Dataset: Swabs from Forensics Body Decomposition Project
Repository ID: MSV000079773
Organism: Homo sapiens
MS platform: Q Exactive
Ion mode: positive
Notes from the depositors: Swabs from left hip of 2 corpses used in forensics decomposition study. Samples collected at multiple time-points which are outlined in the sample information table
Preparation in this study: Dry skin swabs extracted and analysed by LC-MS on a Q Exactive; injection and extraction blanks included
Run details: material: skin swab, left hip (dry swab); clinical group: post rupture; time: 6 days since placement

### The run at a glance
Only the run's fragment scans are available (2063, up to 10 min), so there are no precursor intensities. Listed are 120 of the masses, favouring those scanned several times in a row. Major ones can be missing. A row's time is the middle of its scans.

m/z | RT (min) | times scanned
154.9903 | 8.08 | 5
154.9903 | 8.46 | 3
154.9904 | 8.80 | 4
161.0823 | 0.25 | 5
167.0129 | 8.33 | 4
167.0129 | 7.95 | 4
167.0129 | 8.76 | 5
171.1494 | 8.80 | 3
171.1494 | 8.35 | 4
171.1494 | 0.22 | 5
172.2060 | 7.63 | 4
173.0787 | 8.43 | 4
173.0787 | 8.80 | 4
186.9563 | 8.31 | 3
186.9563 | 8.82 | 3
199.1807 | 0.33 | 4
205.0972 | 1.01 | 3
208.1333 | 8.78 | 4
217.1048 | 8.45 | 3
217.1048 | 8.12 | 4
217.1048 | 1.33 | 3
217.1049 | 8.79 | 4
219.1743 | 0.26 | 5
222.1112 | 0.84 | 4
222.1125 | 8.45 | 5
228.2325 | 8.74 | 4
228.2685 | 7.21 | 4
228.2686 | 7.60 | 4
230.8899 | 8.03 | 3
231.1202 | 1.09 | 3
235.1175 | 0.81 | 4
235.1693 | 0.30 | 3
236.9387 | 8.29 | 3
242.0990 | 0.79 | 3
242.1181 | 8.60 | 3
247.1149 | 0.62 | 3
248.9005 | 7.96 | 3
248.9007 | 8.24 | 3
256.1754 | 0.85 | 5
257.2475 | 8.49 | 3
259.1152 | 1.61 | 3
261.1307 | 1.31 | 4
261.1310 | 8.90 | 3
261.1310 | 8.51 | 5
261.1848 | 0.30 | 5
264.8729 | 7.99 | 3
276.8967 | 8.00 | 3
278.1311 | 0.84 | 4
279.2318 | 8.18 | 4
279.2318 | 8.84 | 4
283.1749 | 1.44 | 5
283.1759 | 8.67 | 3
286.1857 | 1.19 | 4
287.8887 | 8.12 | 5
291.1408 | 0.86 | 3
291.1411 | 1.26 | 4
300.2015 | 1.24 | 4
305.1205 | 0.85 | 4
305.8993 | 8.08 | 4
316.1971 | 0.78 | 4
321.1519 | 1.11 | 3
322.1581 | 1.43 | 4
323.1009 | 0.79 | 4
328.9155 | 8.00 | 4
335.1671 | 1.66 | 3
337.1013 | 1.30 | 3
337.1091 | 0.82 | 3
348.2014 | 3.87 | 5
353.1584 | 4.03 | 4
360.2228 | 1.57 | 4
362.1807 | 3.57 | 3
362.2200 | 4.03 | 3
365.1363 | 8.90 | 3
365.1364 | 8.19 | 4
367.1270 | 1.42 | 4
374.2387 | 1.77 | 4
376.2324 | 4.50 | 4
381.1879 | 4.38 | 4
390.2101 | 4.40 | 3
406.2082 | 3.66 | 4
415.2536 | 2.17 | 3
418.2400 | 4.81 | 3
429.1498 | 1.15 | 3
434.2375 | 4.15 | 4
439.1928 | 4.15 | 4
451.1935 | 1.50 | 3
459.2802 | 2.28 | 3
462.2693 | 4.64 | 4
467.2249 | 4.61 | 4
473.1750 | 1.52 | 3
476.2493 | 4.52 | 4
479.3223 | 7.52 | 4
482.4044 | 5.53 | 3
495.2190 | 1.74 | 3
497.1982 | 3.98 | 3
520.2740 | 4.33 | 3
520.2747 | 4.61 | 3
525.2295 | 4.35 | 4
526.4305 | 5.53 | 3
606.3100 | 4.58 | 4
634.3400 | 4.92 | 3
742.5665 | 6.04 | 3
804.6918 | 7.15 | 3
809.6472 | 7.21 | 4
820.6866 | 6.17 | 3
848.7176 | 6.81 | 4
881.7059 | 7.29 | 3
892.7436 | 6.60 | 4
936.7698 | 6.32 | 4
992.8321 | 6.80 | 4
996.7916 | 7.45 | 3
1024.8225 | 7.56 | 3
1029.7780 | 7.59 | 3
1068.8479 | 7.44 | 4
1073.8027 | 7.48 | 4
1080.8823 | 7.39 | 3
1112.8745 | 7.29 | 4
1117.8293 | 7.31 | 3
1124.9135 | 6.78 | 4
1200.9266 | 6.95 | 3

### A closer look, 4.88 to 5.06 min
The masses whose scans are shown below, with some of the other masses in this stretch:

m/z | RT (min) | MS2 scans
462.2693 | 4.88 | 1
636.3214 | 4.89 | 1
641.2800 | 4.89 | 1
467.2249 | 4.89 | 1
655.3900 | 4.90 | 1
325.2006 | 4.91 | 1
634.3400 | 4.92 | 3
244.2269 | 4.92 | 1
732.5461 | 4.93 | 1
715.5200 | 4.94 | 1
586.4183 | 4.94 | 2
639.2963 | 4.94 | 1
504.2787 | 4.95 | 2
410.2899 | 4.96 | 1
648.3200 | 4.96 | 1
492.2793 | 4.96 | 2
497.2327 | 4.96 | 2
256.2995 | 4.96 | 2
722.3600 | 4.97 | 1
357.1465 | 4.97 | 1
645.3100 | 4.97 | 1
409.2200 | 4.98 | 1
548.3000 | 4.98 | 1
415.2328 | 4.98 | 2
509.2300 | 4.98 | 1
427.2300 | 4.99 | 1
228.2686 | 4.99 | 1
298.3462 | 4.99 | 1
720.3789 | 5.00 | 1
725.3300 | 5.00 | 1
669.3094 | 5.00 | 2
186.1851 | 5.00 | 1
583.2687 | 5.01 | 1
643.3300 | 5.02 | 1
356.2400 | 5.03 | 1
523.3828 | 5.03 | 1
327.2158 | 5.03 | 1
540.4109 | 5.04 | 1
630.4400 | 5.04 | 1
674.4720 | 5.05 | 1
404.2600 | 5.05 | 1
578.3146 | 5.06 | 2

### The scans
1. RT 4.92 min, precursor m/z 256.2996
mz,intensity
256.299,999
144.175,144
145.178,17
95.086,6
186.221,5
Ion formula C17H38N+; adduct and structure open. (p = 1.00).
Assigned peaks: m/z 256.299 C17H38N+ precursor; m/z 144.175 C9H22N+

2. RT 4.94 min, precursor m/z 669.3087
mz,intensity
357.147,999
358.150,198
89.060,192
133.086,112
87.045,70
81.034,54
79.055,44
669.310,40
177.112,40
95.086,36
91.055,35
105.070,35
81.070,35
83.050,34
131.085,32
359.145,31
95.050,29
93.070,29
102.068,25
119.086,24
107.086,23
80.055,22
Small ions: 89.060 C4H9O2+, 87.045 C4H7O2+. Possible markers: 89.060 (polyethylene glycol unit). Ranked ion formulas (unconfirmed): C33H49O14+, score 0.13. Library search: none.

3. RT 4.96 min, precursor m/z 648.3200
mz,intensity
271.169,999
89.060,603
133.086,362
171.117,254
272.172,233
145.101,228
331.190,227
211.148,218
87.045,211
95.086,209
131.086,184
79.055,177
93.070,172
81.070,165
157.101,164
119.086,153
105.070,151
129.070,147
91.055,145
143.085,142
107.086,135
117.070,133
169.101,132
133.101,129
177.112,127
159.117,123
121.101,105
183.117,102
Tentative composition C30H50NO14+. (p = 0.59).
Assigned peaks: m/z 331.190 C20H27O4+; m/z 271.169 C18H23O2+; m/z 211.148 C16H19+; m/z 183.117 C14H15+; m/z 171.117 C13H15+; m/z 169.101 C13H13+; m/z 159.117 C12H15+; m/z 157.101 C12H13+; m/z 145.101 C11H13+; m/z 143.085 C11H11+; m/z 131.086 C10H11+; m/z 129.070 C10H9+; m/z 121.101 C9H13+; m/z 119.086 C9H11+; m/z 117.070 C9H9+; m/z 107.086 C8H11+; m/z 105.070 C8H9+; m/z 95.086 C7H11+; m/z 93.070 C7H9+; m/z 91.055 C7H7+; m/z 89.060 C4H9O2+; m/z 87.045 C4H7O2+; m/z 81.070 C6H9+; m/z 79.055 C6H7+

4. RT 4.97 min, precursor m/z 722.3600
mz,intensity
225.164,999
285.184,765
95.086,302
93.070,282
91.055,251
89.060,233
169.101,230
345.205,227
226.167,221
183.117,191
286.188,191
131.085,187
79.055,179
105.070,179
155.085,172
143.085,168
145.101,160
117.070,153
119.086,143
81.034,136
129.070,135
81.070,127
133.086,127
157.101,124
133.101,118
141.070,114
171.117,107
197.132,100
Small ions: 89.060 C4H9O2+, 81.070 C6H9+, 79.055 C6H7+. Possible markers: 89.060 (polyethylene glycol unit). No formula scored well. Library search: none.

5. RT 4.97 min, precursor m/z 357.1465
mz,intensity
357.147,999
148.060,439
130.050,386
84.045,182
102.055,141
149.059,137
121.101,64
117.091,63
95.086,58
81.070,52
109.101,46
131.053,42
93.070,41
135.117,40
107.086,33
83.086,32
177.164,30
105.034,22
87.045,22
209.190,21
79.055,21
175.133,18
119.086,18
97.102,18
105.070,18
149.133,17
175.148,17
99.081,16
Small ions: 102.055 C4H8NO2+, 84.045 C4H6NO+, 83.086 C6H11+, 81.070 C6H9+. Possible markers: 84.045 (glutamate or glutamine fragment). Ranked ion formulas (unconfirmed): C19H21N2O5+, score 0.09. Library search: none.

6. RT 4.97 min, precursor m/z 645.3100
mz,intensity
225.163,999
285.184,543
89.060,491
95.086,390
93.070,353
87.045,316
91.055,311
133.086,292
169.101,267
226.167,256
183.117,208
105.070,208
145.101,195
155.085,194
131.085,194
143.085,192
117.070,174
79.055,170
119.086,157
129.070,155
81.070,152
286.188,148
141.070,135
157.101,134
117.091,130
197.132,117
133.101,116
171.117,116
Tentative composition C31H49O14+. (p = 0.65).
Assigned peaks: m/z 285.184 C19H25O2+; m/z 225.163 C17H21+; m/z 197.132 C15H17+; m/z 183.117 C14H15+; m/z 171.117 C13H15+; m/z 169.101 C13H13+; m/z 157.101 C12H13+; m/z 155.085 C12H11+; m/z 145.101 C11H13+; m/z 143.085 C11H11+; m/z 141.070 C11H9+; m/z 131.085 C10H11+; m/z 129.070 C10H9+; m/z 119.086 C9H11+; m/z 117.091 C6H13O2+; m/z 117.070 C9H9+; m/z 105.070 C8H9+; m/z 95.086 C7H11+; m/z 93.070 C7H9+; m/z 91.055 C7H7+; m/z 89.060 C4H9O2+; m/z 87.045 C4H7O2+; m/z 81.070 C6H9+; m/z 79.055 C6H7+

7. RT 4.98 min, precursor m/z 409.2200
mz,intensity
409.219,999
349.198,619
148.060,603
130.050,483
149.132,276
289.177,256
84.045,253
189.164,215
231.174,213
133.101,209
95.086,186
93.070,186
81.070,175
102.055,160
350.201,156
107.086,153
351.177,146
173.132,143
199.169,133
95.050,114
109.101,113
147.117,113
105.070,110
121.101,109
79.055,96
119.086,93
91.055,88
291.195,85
Likely formula C20H34O7 ([M+Na]+, ion C20H34NaO7+). This scan alone may not settle the call. (p = 0.92).
Assigned peaks: m/z 409.219 C20H34NaO7+ precursor; m/z 349.198 C18H30NaO5+ loss of C2H4O2; m/z 289.177 C16H26NaO3+; m/z 199.169 C12H23O2+; m/z 149.132 C11H17+; m/z 147.117 C11H15+; m/z 121.101 C9H13+; m/z 119.086 C9H11+; m/z 109.101 C8H13+; m/z 107.086 C8H11+; m/z 105.070 C8H9+; m/z 95.086 C7H11+; m/z 95.050 C6H7O+; m/z 93.070 C7H9+; m/z 91.055 C7H7+; m/z 81.070 C6H9+; m/z 79.055 C6H7+

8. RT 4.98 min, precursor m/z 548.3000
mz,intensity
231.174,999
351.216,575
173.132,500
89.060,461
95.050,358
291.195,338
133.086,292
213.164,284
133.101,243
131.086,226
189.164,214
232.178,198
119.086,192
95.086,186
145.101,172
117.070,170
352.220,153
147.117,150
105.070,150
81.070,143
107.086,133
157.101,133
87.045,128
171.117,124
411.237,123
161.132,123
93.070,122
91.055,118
Likely formula C26H42O11 ([M+NH4]+, ion C26H46NO11+). This scan alone may not settle the call. (p = 0.87).
Assigned peaks: m/z 411.237 C22H35O7+; m/z 351.216 C20H31O5+; m/z 291.195 C18H27O3+; m/z 231.174 C16H23O+; m/z 213.164 C16H21+; m/z 189.164 C14H21+; m/z 173.132 C13H17+; m/z 171.117 C13H15+; m/z 161.132 C12H17+; m/z 157.101 C12H13+; m/z 147.117 C11H15+; m/z 145.101 C11H13+; m/z 131.086 C10H11+; m/z 119.086 C9H11+; m/z 117.070 C9H9+; m/z 107.086 C8H11+; m/z 105.070 C8H9+; m/z 95.086 C7H11+; m/z 95.050 C6H7O+; m/z 93.070 C7H9+; m/z 91.055 C7H7+; m/z 89.060 C4H9O2+; m/z 87.045 C4H7O2+; m/z 81.070 C6H9+

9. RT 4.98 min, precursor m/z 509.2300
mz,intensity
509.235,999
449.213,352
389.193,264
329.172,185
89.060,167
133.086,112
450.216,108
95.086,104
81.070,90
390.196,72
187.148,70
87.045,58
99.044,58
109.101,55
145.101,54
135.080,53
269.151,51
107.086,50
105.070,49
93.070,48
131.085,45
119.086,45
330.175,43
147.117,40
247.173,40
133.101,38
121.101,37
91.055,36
Likely formula C24H38O10 ([M+Na]+, ion C24H38NaO10+). This scan alone may not settle the call. (p = 0.76).
Assigned peaks: m/z 509.235 C24H38NaO10+ precursor; m/z 449.213 C22H34NaO8+ loss of C2H4O2; m/z 329.172 C18H26NaO4+; m/z 269.151 C16H22NaO2+; m/z 147.117 C11H15+; m/z 145.101 C11H13+; m/z 135.080 C9H11O+; m/z 131.085 C10H11+; m/z 121.101 C9H13+; m/z 119.086 C9H11+; m/z 109.101 C8H13+; m/z 107.086 C8H11+; m/z 105.070 C8H9+; m/z 99.044 C5H7O2+; m/z 95.086 C7H11+; m/z 93.070 C7H9+; m/z 91.055 C7H7+; m/z 89.060 C4H9O2+; m/z 87.045 C4H7O2+; m/z 81.070 C6H9+

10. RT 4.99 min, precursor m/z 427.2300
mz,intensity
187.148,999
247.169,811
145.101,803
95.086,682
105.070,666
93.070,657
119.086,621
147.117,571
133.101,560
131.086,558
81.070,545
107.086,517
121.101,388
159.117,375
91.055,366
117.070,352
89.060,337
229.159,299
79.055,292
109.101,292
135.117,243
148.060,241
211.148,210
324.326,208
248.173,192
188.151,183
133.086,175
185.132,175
Likely formula C22H34O8 ([M+H]+, ion C22H35O8+). (p = 0.85).
Assigned peaks: m/z 247.169 C16H23O2+; m/z 229.159 C16H21O+; m/z 211.148 C16H19+; m/z 187.148 C14H19+; m/z 185.132 C14H17+; m/z 159.117 C12H15+; m/z 147.117 C11H15+; m/z 145.101 C11H13+; m/z 135.117 C10H15+; m/z 131.086 C10H11+; m/z 121.101 C9H13+; m/z 119.086 C9H11+; m/z 117.070 C9H9+; m/z 109.101 C8H13+; m/z 107.086 C8H11+; m/z 105.070 C8H9+; m/z 95.086 C7H11+; m/z 93.070 C7H9+; m/z 91.055 C7H7+; m/z 89.060 C4H9O2+; m/z 81.070 C6H9+; m/z 79.055 C6H7+

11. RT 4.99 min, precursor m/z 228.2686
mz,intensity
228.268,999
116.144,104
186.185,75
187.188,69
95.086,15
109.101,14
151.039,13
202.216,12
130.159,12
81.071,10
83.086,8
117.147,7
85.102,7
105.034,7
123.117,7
Ion formula C15H34N+; adduct and structure open.

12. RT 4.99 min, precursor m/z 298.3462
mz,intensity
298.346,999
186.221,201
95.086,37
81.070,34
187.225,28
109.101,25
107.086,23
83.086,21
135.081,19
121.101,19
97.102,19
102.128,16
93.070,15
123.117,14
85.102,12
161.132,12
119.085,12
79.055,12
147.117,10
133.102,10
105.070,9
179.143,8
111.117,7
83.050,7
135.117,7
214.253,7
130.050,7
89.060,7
Ion formula C20H44N+; adduct and structure open. (p = 0.98).
Assigned peaks: m/z 298.346 C20H44N+ precursor; m/z 186.221 C12H28N+; m/z 102.128 C6H16N+; m/z 97.102 C7H13+; m/z 85.102 C6H13+; m/z 83.086 C6H11+

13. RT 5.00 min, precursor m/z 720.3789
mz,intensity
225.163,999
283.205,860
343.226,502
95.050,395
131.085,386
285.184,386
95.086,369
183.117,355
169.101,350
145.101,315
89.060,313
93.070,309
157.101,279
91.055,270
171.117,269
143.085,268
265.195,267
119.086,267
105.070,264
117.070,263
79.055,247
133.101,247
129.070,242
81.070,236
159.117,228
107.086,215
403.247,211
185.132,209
Small ions: 89.060 C4H9O2+, 81.070 C6H9+, 79.055 C6H7+. Possible markers: 89.060 (polyethylene glycol unit). Ranked ion formulas (unconfirmed): C34H58NO15+, score 0.17. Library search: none.

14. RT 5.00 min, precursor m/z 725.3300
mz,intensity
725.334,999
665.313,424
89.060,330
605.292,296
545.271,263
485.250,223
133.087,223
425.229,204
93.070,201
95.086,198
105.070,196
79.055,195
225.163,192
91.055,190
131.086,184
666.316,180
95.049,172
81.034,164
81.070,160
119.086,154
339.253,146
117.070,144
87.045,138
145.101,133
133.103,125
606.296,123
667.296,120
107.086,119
Tentative composition C43H49O10+. (p = 0.53).
Assigned peaks: m/z 725.334 C43H49O10+ precursor; m/z 667.296 C40H43O9+ loss of C3H6O; m/z 665.313 C41H45O8+ loss of C2H4O2; m/z 605.292 C39H41O6+; m/z 545.271 C37H37O4+; m/z 339.253 C20H35O4+; m/z 225.163 C17H21+; m/z 145.101 C11H13+; m/z 131.086 C10H11+; m/z 119.086 C9H11+; m/z 117.070 C9H9+; m/z 107.086 C8H11+; m/z 105.070 C8H9+; m/z 95.086 C7H11+; m/z 95.049 C6H7O+; m/z 93.070 C7H9+; m/z 91.055 C7H7+; m/z 87.045 C4H7O2+; m/z 81.070 C6H9+; m/z 81.034 C5H5O+; m/z 79.055 C6H7+

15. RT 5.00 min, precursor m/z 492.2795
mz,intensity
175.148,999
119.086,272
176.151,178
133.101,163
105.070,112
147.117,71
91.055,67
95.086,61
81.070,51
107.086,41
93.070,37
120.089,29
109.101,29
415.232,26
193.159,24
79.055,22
Likely formula C23H38O10 ([M+NH4]+, ion C23H42NO10+). (p = 0.95).
Assigned peaks: m/z 175.148 C13H19+; m/z 147.117 C11H15+; m/z 119.086 C9H11+; m/z 107.086 C8H11+; m/z 105.070 C8H9+; m/z 95.086 C7H11+; m/z 91.055 C7H7+; m/z 81.070 C6H9+

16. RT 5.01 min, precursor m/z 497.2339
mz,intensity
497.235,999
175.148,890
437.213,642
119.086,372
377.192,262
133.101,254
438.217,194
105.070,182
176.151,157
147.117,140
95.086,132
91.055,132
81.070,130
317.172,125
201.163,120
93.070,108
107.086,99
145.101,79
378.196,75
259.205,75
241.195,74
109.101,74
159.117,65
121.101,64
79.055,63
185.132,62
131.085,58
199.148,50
Comes out with scan 15, and the two masses fit one molecule, C23H38O10, as [M+NH4]+ there and [M+Na]+ here. The ion is then C23H38NaO10+.
Assigned peaks: m/z 497.235 C23H38NaO10+ precursor; m/z 437.213 C21H34NaO8+ loss of C2H4O2; m/z 377.192 C19H30NaO6+; m/z 317.172 C17H26NaO4+; m/z 159.117 C12H15+; m/z 147.117 C11H15+; m/z 145.101 C11H13+; m/z 131.085 C10H11+; m/z 121.101 C9H13+; m/z 119.086 C9H11+; m/z 109.101 C8H13+; m/z 107.086 C8H11+; m/z 105.070 C8H9+; m/z 95.086 C7H11+; m/z 93.070 C7H9+; m/z 91.055 C7H7+; m/z 81.070 C6H9+; m/z 79.055 C6H7+

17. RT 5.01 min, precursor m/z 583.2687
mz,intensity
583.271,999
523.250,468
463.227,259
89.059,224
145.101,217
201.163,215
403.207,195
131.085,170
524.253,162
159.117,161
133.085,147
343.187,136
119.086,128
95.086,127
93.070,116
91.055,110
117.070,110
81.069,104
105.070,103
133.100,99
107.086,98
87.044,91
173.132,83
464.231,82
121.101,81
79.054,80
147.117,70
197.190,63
Likely formula C27H44O12 ([M+Na]+, ion C27H44NaO12+). This ion alone may not settle the call. (p = 0.84).
Assigned peaks: m/z 583.271 C27H44NaO12+ precursor; m/z 523.250 C25H40NaO10+ loss of C2H4O2; m/z 463.227 C23H36NaO8+; m/z 403.207 C21H32NaO6+; m/z 343.187 C19H28NaO4+; m/z 197.190 C13H25O+; m/z 159.117 C12H15+; m/z 147.117 C11H15+; m/z 145.101 C11H13+; m/z 131.085 C10H11+; m/z 121.101 C9H13+; m/z 119.086 C9H11+; m/z 117.070 C9H9+; m/z 107.086 C8H11+; m/z 105.070 C8H9+; m/z 95.086 C7H11+; m/z 93.070 C7H9+; m/z 91.055 C7H7+; m/z 89.059 C4H9O2+; m/z 87.044 C4H7O2+; m/z 81.069 C6H9+; m/z 79.054 C6H7+

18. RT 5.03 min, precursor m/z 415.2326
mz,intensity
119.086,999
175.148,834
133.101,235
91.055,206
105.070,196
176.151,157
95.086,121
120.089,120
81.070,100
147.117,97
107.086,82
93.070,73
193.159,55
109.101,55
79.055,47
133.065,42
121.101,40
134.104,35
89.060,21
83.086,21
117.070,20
Likely formula C21H34O8 ([M+H]+, ion C21H35O8+). (p = 0.89).
Assigned peaks: m/z 193.159 C13H21O+; m/z 175.148 C13H19+; m/z 147.117 C11H15+; m/z 133.065 C9H9O+; m/z 119.086 C9H11+; m/z 109.101 C8H13+; m/z 107.086 C8H11+; m/z 105.070 C8H9+; m/z 95.086 C7H11+; m/z 93.070 C7H9+; m/z 91.055 C7H7+; m/z 81.070 C6H9+; m/z 79.055 C6H7+
Candidates for C21H34O8 [M+H]+, with the chance of each: CC(=O)OC(C)C=CC1=C(C)CC(OC2OC(CO)C(O)C(O)C2O)CC1(C)C (in silico) (0.11); something else (0.89)

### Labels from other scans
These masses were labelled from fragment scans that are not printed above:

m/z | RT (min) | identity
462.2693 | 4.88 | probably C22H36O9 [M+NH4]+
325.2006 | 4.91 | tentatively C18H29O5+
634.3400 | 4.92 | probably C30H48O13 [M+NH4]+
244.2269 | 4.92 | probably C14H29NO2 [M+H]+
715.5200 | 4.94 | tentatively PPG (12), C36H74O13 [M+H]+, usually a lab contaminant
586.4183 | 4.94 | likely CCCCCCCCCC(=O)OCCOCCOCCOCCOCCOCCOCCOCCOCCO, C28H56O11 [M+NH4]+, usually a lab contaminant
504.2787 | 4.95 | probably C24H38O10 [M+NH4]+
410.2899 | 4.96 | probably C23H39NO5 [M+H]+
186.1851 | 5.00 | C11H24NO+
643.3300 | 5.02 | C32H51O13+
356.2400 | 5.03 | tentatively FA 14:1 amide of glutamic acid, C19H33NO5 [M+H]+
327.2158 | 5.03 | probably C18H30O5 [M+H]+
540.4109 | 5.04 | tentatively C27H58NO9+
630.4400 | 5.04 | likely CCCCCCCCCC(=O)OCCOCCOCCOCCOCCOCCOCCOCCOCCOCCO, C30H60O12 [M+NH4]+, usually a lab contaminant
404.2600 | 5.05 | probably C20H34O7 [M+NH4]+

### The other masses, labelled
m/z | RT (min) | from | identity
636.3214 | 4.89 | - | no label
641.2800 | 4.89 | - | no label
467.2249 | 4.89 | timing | probably [M+Na]+ of the molecule that gives 462.2693 (C22H36O9)
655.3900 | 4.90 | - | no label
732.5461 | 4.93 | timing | probably [M+NH4]+ of the molecule that gives 715.5200 (tentatively PPG (12)), usually a lab contaminant
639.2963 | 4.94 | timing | probably [M+Na]+ of the molecule that gives 634.3400 (C30H48O13)
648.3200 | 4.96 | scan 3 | tentatively C30H50NO14+
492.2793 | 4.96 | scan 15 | probably C23H38O10 [M+NH4]+
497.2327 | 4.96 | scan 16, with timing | probably [M+Na]+ of the molecule that gives 492.2793 (C23H38O10)
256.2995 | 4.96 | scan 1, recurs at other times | C17H38N+ (perhaps background, or a peak's tail)
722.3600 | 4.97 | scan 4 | no label
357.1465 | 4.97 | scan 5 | no label
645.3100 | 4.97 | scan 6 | tentatively C31H49O14+
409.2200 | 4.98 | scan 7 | probably C20H34O7 [M+Na]+
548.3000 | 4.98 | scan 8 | probably C26H42O11 [M+NH4]+
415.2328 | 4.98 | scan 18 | probably C21H34O8 [M+H]+
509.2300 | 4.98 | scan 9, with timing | probably [M+Na]+ of the molecule that gives 504.2787 (C24H38O10)
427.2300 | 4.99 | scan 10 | probably C22H34O8 [M+H]+
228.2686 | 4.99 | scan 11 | probably C15H34N+
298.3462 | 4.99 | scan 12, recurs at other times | C20H44N+ (perhaps background, or a peak's tail)
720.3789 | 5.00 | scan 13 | no label
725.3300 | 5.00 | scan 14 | tentatively C43H49O10+
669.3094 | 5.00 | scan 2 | no label
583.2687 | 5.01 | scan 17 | probably C27H44O12 [M+Na]+
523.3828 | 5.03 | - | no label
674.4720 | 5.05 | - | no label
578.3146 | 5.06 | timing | probably [M+NH4]+ of the molecule that gives 583.2687 (C27H44O12)

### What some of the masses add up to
- At 4.88 min, 2 masses probably come from one molecule, C22H36O9: 462.2693 [M+NH4]+ and 467.2249 [M+Na]+.
- At 4.92 min, 2 masses probably come from one molecule, C30H48O13: 634.3400 [M+NH4]+ and 639.2963 [M+Na]+.
- At 4.94 min, 2 masses probably come from one molecule, tentatively PPG (12) (C36H74O13), usually a lab contaminant: 715.5200 [M+H]+ and 732.5461 [M+NH4]+.
- At 4.95 min, 2 masses probably come from one molecule, C24H38O10: 504.2787 [M+NH4]+ and 509.2300 [M+Na]+.
- At 4.96 min, 2 masses probably come from one molecule, C23H38O10: 492.2793 [M+NH4]+ and 497.2327 [M+Na]+.
- At 5.01 min, 2 masses probably come from one molecule, C27H44O12: 583.2687 [M+Na]+ and 578.3146 [M+NH4]+.